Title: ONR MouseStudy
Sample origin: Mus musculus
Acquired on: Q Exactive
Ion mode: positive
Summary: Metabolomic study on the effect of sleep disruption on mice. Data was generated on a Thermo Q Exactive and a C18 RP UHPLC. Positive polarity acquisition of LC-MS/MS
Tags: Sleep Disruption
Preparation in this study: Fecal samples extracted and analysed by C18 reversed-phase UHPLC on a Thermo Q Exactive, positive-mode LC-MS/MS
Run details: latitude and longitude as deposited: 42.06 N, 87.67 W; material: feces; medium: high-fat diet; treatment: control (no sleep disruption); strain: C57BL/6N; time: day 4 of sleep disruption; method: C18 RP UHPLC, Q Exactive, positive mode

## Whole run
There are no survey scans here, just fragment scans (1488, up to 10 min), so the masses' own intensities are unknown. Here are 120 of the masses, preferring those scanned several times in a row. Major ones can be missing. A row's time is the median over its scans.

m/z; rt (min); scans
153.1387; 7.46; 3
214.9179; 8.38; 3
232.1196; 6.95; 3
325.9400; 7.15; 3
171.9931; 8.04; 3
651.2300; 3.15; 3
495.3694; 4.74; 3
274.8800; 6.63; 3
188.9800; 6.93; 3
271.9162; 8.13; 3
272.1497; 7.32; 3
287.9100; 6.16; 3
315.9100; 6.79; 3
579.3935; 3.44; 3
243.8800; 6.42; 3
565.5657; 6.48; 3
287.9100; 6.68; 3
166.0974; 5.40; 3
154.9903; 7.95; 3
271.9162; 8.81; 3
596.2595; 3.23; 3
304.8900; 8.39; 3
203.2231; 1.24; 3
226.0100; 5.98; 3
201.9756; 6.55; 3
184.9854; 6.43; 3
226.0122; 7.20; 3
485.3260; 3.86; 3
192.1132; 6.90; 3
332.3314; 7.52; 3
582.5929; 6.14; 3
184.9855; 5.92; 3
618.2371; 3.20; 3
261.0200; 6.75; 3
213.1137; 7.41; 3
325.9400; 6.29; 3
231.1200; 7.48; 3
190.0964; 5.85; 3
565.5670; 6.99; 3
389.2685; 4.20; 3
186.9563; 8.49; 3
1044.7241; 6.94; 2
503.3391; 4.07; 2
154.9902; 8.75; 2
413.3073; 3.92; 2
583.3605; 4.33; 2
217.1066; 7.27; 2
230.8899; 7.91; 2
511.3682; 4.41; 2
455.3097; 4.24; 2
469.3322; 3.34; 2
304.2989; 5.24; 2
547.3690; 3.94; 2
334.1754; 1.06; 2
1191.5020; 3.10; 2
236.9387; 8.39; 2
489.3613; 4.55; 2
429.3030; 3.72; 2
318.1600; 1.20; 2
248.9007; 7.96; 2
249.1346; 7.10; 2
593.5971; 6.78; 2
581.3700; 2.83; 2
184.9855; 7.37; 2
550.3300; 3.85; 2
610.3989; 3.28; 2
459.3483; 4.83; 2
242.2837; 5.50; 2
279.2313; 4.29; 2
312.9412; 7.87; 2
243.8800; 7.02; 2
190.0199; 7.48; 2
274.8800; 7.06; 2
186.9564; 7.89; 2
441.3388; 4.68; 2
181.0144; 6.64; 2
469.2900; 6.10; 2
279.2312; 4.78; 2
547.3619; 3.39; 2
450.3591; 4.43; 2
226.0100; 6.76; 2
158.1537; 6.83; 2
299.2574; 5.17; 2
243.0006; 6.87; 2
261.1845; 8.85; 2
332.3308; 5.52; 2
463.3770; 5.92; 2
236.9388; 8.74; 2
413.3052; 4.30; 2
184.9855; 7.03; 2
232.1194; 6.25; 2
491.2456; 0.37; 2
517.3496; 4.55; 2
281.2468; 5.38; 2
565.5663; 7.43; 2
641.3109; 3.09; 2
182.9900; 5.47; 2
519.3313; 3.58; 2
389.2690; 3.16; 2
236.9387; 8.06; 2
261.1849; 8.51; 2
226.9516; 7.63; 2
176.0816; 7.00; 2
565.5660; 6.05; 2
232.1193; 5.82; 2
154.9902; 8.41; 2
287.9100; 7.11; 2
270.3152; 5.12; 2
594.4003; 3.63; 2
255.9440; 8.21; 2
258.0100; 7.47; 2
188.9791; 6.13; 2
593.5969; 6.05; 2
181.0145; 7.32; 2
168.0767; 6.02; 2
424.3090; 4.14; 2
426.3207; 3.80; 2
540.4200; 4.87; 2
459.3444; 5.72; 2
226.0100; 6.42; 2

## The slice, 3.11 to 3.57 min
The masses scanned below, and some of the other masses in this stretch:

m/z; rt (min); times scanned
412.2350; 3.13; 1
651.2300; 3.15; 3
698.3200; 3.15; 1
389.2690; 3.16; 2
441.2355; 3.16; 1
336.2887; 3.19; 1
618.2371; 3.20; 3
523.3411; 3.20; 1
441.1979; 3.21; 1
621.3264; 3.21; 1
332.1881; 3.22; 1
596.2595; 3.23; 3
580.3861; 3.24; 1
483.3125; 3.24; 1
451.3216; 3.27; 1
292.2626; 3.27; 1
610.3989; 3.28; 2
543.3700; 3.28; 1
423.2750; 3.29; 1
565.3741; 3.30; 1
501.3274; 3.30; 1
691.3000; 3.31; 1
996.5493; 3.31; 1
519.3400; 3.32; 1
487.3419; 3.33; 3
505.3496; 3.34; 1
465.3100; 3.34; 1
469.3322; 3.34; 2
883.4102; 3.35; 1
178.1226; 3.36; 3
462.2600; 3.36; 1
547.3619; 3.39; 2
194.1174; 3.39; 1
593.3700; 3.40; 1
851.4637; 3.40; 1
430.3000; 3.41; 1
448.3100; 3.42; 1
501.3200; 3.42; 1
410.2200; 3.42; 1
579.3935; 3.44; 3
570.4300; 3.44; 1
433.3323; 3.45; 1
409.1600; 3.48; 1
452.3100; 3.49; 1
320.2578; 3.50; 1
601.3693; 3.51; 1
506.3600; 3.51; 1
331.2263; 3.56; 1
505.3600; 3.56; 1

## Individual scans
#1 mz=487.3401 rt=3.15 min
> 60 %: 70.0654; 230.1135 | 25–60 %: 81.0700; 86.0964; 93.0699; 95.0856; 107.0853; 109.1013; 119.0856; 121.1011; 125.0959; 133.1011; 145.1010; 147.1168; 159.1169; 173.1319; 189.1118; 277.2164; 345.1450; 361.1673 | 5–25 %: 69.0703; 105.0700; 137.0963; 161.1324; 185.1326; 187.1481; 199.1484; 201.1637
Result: Low-mass fragments fit 161.1324 C12H17+, 159.1169 C12H15+, 147.1168 C11H15+, 145.1010 C11H13+, 133.1011 C10H13+, 119.0856 C9H11+, 109.1013 C8H13+, 107.0853 C8H11+, 105.0700 C8H9+, 95.0856 C7H11+, 93.0699 C7H9+, 86.0964 C5H12N+, 81.0700 C6H9+, 70.0654 C4H8N+, 69.0703 C5H9+. Often a marker: 86.0964 (leucine or isoleucine immonium), 70.0654 (proline immonium); isomers are possible. Formula: undetermined. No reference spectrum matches.

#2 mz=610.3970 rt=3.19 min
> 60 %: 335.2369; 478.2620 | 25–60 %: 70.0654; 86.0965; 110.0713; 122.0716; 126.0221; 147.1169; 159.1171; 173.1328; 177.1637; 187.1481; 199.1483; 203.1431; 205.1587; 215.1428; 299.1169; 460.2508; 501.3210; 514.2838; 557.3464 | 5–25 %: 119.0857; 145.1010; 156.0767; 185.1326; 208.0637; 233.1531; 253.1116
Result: Low-mass fragments fit 173.1328 C13H17+, 159.1171 C12H15+, 147.1169 C11H15+, 145.1010 C11H13+, 119.0857 C9H11+, 86.0965 C5H12N+, 70.0654 C4H8N+. Often a marker: 86.0965 (leucine or isoleucine immonium), 70.0654 (proline immonium); isomers are possible. Formula: undetermined. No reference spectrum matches.

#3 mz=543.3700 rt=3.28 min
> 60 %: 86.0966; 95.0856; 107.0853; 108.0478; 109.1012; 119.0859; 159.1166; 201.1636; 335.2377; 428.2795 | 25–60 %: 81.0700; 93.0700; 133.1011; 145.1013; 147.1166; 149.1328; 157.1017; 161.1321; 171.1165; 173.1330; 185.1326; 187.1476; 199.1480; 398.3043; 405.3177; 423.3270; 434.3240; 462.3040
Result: Low-mass fragments fit 173.1330 C13H17+, 171.1165 C13H15+, 161.1321 C12H17+, 159.1166 C12H15+, 157.1017 C12H13+, 149.1328 C11H17+, 147.1166 C11H15+, 145.1013 C11H13+, 133.1011 C10H13+, 119.0859 C9H11+, 109.1012 C8H13+, 107.0853 C8H11+, 95.0856 C7H11+, 93.0700 C7H9+, 86.0966 C5H12N+, 81.0700 C6H9+. Often a marker: 86.0966 (leucine or isoleucine immonium); isomers are possible. Formula: undetermined. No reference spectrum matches.

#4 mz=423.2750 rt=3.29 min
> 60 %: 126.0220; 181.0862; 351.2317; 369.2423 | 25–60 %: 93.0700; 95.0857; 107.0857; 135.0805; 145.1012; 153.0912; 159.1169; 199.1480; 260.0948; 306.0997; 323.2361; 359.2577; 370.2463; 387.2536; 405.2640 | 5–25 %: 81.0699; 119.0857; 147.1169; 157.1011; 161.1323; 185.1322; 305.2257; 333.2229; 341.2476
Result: Losses from the precursor: H2O to 405.2640, 2 H2O to 387.2536, 3 H2O to 369.2423, CH2O2 + H2O to 359.2577. Low-mass fragments fit 161.1323 C12H17+, 159.1169 C12H15+, 157.1011 C12H13+, 147.1169 C11H15+, 145.1012 C11H13+, 119.0857 C9H11+, 107.0857 C8H11+, 95.0857 C7H11+, 93.0700 C7H9+, 81.0699 C6H9+. Formula: undetermined. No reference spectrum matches.

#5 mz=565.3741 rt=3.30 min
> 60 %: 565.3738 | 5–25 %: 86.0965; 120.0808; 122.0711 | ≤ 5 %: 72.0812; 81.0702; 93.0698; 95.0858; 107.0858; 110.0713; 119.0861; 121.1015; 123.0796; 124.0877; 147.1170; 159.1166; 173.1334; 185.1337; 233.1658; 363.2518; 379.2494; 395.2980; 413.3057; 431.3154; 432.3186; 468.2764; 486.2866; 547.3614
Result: Low-mass fragments fit 173.1334 C13H17+, 159.1166 C12H15+, 147.1170 C11H15+, 120.0808 C8H10N+, 119.0861 C9H11+, 107.0858 C8H11+, 95.0858 C7H11+, 93.0698 C7H9+, 86.0965 C5H12N+, 81.0702 C6H9+, 72.0812 C4H10N+. Often a marker: 120.0808 (phenylalanine immonium), 86.0965 (leucine or isoleucine immonium); isomers are possible. Ranked ion formulas (unconfirmed): C33H49N4O4+, score 0.11. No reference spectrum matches.

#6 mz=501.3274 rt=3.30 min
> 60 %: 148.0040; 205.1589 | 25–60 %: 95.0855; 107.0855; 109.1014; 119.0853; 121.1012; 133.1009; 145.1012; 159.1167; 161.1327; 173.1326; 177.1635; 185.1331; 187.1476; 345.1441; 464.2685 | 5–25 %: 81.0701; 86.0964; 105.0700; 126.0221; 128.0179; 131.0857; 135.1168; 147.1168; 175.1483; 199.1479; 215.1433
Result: Ion formula probably C24H45N4O7+. The call may need more than this one scan. Estimated probability 0.51.
Peak assignments: 81.0701: C6H9+; 86.0964: C5H12N+; 95.0855: C7H11+; 105.0700: C8H9+; 107.0855: C8H11+; 109.1014: C8H13+; 119.0853: C9H11+; 131.0857: C10H11+; 133.1009: C10H13+; 135.1168: C10H15+; 145.1012: C11H13+; 147.1168: C11H15+; 159.1167: C12H15+; 161.1327: C12H17+; 173.1326: C13H17+; 175.1483: C13H19+; 177.1635: C13H21+; 185.1331: C14H17+; 187.1476: C14H19+; 199.1479: C15H19+; 205.1589: C14H21O+; 215.1433: C15H19O+

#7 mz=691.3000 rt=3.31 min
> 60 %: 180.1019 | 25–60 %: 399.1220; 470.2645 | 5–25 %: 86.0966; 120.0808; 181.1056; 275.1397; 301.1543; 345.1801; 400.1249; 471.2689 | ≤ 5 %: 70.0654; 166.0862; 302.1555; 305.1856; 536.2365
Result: Low-mass fragments fit 120.0808 C8H10N+, 86.0966 C5H12N+. Formula: undetermined. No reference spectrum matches.

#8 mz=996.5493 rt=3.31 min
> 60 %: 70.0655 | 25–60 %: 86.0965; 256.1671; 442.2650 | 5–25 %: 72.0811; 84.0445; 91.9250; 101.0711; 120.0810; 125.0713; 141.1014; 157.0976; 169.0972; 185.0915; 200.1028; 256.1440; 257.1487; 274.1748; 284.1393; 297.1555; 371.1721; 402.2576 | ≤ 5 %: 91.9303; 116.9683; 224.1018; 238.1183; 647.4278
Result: Ion C48H74N11O12+, likely [M+H]+ of C48H73N11O12; structure open. Estimated probability 0.85. Class: Polypeptides.
Peak assignments: 70.0655: C4H8N+; 72.0811: C4H10N+; 84.0445: C4H6NO+; 86.0965: C5H12N+; 101.0711: C4H9N2O+; 120.0810: C8H10N+; 125.0713: C6H9N2O+; 141.1014: C7H13N2O+; 157.0976: C7H13N2O2+; 169.0972: C8H13N2O2+; 185.0915: C8H13N2O3+; 200.1028: C8H14N3O3+; 256.1440: C15H18N3O+; 284.1393: C16H18N3O2+

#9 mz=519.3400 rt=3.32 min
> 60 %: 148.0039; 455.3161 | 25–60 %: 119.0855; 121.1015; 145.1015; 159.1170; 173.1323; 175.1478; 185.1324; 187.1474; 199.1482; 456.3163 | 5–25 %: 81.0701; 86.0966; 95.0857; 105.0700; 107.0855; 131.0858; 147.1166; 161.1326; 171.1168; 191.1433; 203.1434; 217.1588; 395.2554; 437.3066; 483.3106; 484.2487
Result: Low-mass fragments fit 173.1323 C13H17+, 171.1168 C13H15+, 161.1326 C12H17+, 159.1170 C12H15+, 147.1166 C11H15+, 145.1015 C11H13+, 131.0858 C10H11+, 119.0855 C9H11+, 107.0855 C8H11+, 105.0700 C8H9+, 95.0857 C7H11+, 86.0966 C5H12N+, 81.0701 C6H9+. Often a marker: 86.0966 (leucine or isoleucine immonium); isomers are possible. Formula: undetermined. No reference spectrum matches.

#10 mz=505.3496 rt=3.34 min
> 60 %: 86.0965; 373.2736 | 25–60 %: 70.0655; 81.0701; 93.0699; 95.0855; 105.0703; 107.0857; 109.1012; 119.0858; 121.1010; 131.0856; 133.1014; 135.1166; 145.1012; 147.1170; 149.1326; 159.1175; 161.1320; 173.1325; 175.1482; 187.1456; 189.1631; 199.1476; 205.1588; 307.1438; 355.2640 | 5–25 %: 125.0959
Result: Low-mass fragments fit 173.1325 C13H17+, 161.1320 C12H17+, 159.1175 C12H15+, 149.1326 C11H17+, 147.1170 C11H15+, 145.1012 C11H13+, 135.1166 C10H15+, 133.1014 C10H13+, 131.0856 C10H11+, 119.0858 C9H11+, 109.1012 C8H13+, 107.0857 C8H11+, 105.0703 C8H9+, 95.0855 C7H11+, 93.0699 C7H9+, 86.0965 C5H12N+, 81.0701 C6H9+, 70.0655 C4H8N+. Often a marker: 86.0965 (leucine or isoleucine immonium), 70.0655 (proline immonium); isomers are possible. Formula: undetermined. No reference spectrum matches.

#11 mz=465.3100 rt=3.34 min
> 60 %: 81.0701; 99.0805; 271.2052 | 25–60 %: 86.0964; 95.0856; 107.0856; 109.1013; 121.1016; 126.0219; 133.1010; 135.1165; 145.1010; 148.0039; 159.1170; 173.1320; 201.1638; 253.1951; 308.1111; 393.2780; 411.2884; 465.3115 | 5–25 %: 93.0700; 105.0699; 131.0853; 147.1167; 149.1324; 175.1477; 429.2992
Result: Low-mass fragments fit 173.1320 C13H17+, 159.1170 C12H15+, 149.1324 C11H17+, 147.1167 C11H15+, 145.1010 C11H13+, 135.1165 C10H15+, 133.1010 C10H13+, 131.0853 C10H11+, 109.1013 C8H13+, 107.0856 C8H11+, 105.0699 C8H9+, 95.0856 C7H11+, 93.0700 C7H9+, 86.0964 C5H12N+, 81.0701 C6H9+. Often a marker: 86.0964 (leucine or isoleucine immonium); isomers are possible. Ranked ion formulas (unconfirmed): C29H41N2O3+, score 0.46. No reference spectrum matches.

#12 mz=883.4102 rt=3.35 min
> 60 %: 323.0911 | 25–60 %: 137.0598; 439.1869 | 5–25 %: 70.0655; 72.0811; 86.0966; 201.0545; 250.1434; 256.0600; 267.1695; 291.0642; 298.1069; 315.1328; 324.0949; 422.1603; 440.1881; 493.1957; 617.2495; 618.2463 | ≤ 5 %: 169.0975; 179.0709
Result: Low-mass fragments fit 86.0966 C5H12N+, 72.0811 C4H10N+, 70.0655 C4H8N+. Formula: undetermined. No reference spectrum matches.

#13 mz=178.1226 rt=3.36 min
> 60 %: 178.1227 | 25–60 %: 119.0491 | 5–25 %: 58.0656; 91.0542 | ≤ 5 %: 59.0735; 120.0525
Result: Composition C11H16NO+; not identified further. Estimated probability 1.00.
Candidates for C11H16NO [M]+, with the chance of each: (3-formylphenyl)methyl-trimethylazanium, C[N+](C)(C)Cc1cccc(C=O)c1, p=34%; (2-formylphenyl)methyl-trimethylazanium, C[N+](C)(C)Cc1ccccc1C=O, p=27%; trimethyl(phenacyl)azanium, C[N+](C)(C)CC(=O)c1ccccc1, p=16%; (4-formylphenyl)methyl-trimethylazanium, C[N+](C)(C)Cc1ccc(C=O)cc1, p=4%; not listed, p=19%
Peak assignments: 58.0656: C3H8N+; 91.0542: C7H7+ loss of C4H9NO; 119.0491: C8H7O+ loss of C3H9N; 178.1227: C11H16NO+ (precursor)

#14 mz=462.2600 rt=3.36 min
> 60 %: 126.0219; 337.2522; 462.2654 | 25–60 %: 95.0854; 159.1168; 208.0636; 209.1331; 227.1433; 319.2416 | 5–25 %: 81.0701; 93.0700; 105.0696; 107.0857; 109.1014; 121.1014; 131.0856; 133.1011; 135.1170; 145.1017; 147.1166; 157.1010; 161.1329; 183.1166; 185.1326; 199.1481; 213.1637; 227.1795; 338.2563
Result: Low-mass fragments fit 161.1329 C12H17+, 159.1168 C12H15+, 157.1010 C12H13+, 147.1166 C11H15+, 145.1017 C11H13+, 135.1170 C10H15+, 133.1011 C10H13+, 131.0856 C10H11+, 109.1014 C8H13+, 107.0857 C8H11+, 105.0696 C8H9+, 95.0854 C7H11+, 93.0700 C7H9+, 81.0701 C6H9+. Ranked ion formulas (unconfirmed): C20H42NNaO7P+, score 0.30. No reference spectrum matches.

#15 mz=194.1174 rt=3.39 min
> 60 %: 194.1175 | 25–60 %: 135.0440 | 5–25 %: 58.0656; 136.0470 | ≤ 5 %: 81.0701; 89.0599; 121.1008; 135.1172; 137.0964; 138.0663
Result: Composition C11H16NO2+; not identified further. Estimated probability 1.00.
Peak assignments: 58.0656: C3H8N+; 81.0701: C6H9+; 135.0440: C8H7O2+ loss of C3H9N; 135.1172: C10H15+ loss of CHNO2; 137.0964: C9H13O+ loss of C2H3NO; 194.1175: C11H16NO2+ (precursor)

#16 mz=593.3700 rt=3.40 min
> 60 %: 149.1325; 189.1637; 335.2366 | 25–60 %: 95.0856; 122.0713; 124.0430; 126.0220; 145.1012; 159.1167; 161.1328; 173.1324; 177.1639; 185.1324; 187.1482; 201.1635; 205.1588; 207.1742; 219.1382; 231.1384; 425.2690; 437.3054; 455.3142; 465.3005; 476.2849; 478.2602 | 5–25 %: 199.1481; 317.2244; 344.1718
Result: Low-mass fragments fit 173.1324 C13H17+, 161.1328 C12H17+, 159.1167 C12H15+, 149.1325 C11H17+, 145.1012 C11H13+, 95.0856 C7H11+. Formula: undetermined. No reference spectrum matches.

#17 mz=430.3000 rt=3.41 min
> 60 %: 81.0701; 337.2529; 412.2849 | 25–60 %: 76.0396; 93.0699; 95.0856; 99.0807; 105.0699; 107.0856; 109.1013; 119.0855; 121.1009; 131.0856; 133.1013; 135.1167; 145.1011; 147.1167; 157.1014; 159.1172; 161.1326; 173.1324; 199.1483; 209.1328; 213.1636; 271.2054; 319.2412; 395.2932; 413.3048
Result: Ion formula probably C20H40N5O5+. The call may need more than this one scan. Estimated probability 0.61.
Peak assignments: 76.0396: C2H6NO2+; 81.0701: C6H9+; 93.0699: C7H9+; 95.0856: C7H11+; 99.0807: C6H11O+; 105.0699: C8H9+; 107.0856: C8H11+; 109.1013: C8H13+; 119.0855: C9H11+; 131.0856: C10H11+; 133.1013: C10H13+; 135.1167: C10H15+; 145.1011: C11H13+; 147.1167: C11H15+; 157.1014: C12H13+; 159.1172: C12H15+; 161.1326: C12H17+; 173.1324: C13H17+; 199.1483: C15H19+; 209.1328: C16H17+; 213.1636: C16H21+

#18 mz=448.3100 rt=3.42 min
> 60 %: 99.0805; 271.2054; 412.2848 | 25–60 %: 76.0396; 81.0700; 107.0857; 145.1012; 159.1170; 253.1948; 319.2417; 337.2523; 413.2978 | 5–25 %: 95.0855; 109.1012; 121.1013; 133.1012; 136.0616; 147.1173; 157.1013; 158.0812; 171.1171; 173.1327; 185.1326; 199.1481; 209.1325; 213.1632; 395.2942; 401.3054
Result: Low-mass fragments fit 173.1327 C13H17+, 171.1171 C13H15+, 159.1170 C12H15+, 157.1013 C12H13+, 147.1173 C11H15+, 145.1012 C11H13+, 133.1012 C10H13+, 109.1012 C8H13+, 107.0857 C8H11+, 95.0855 C7H11+, 81.0700 C6H9+, 76.0396 C2H6NO2+. Formula: undetermined. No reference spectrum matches.

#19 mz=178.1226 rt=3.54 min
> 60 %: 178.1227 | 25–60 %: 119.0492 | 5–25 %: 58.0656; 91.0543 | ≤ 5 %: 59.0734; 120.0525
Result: Composition C11H16NO+; not identified further. Estimated probability 1.00.
Candidates for C11H16NO [M]+, with the chance of each: (3-formylphenyl)methyl-trimethylazanium, C[N+](C)(C)Cc1cccc(C=O)c1, p=34%; (2-formylphenyl)methyl-trimethylazanium, C[N+](C)(C)Cc1ccccc1C=O, p=27%; trimethyl(phenacyl)azanium, C[N+](C)(C)CC(=O)c1ccccc1, p=16%; (4-formylphenyl)methyl-trimethylazanium, C[N+](C)(C)Cc1ccc(C=O)cc1, p=4%; not listed, p=19%
Peak assignments: 58.0656: C3H8N+; 91.0543: C7H7+ loss of C4H9NO; 119.0492: C8H7O+ loss of C3H9N; 178.1227: C11H16NO+ (precursor)

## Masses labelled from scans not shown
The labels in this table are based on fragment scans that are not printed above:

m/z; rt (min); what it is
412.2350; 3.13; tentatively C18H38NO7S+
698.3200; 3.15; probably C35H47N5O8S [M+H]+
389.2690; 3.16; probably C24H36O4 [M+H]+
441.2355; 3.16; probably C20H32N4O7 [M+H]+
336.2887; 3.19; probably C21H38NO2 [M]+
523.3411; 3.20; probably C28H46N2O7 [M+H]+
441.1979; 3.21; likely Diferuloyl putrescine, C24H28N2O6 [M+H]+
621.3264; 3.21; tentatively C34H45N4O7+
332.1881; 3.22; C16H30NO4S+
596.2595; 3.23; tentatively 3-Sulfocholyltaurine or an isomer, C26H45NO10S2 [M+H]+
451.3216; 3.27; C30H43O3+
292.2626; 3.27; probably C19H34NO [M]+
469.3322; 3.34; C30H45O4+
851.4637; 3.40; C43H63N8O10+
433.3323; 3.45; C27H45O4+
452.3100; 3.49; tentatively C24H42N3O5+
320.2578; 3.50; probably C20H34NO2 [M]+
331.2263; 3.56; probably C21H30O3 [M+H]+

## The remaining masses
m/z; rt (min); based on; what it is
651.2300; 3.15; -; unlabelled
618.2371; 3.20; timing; probably [M+Na]+ of the molecule that gives 596.2595 (tentatively 3-Sulfocholyltaurine or an isomer)
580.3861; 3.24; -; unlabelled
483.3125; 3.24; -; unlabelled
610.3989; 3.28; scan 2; unlabelled
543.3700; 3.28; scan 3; unlabelled
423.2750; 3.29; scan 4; unlabelled
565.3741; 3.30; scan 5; unlabelled
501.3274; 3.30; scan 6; tentatively C24H45N4O7+
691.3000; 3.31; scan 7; unlabelled
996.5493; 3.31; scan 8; probably C48H73N11O12 [M+H]+
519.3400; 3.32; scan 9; unlabelled
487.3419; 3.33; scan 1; unlabelled
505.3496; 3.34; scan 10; unlabelled
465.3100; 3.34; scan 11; unlabelled
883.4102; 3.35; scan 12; unlabelled
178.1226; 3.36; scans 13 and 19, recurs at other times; C11H16NO+ (perhaps background, or a peak's tail)
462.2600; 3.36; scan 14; unlabelled
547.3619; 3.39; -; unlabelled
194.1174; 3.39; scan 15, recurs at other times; C11H16NO2+ (perhaps background, or a peak's tail)
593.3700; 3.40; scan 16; unlabelled
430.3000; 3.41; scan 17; tentatively C20H40N5O5+
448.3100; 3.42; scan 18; unlabelled
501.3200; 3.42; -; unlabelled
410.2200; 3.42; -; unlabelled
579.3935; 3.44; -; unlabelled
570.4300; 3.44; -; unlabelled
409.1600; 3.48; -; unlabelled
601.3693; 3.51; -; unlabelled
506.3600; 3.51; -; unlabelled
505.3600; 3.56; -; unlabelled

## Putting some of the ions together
- At 3.23 min, 2 masses probably come from one molecule, tentatively 3-Sulfocholyltaurine or an isomer (C26H45NO10S2): 596.2595 [M+H]+ and 618.2371 [M+Na]+.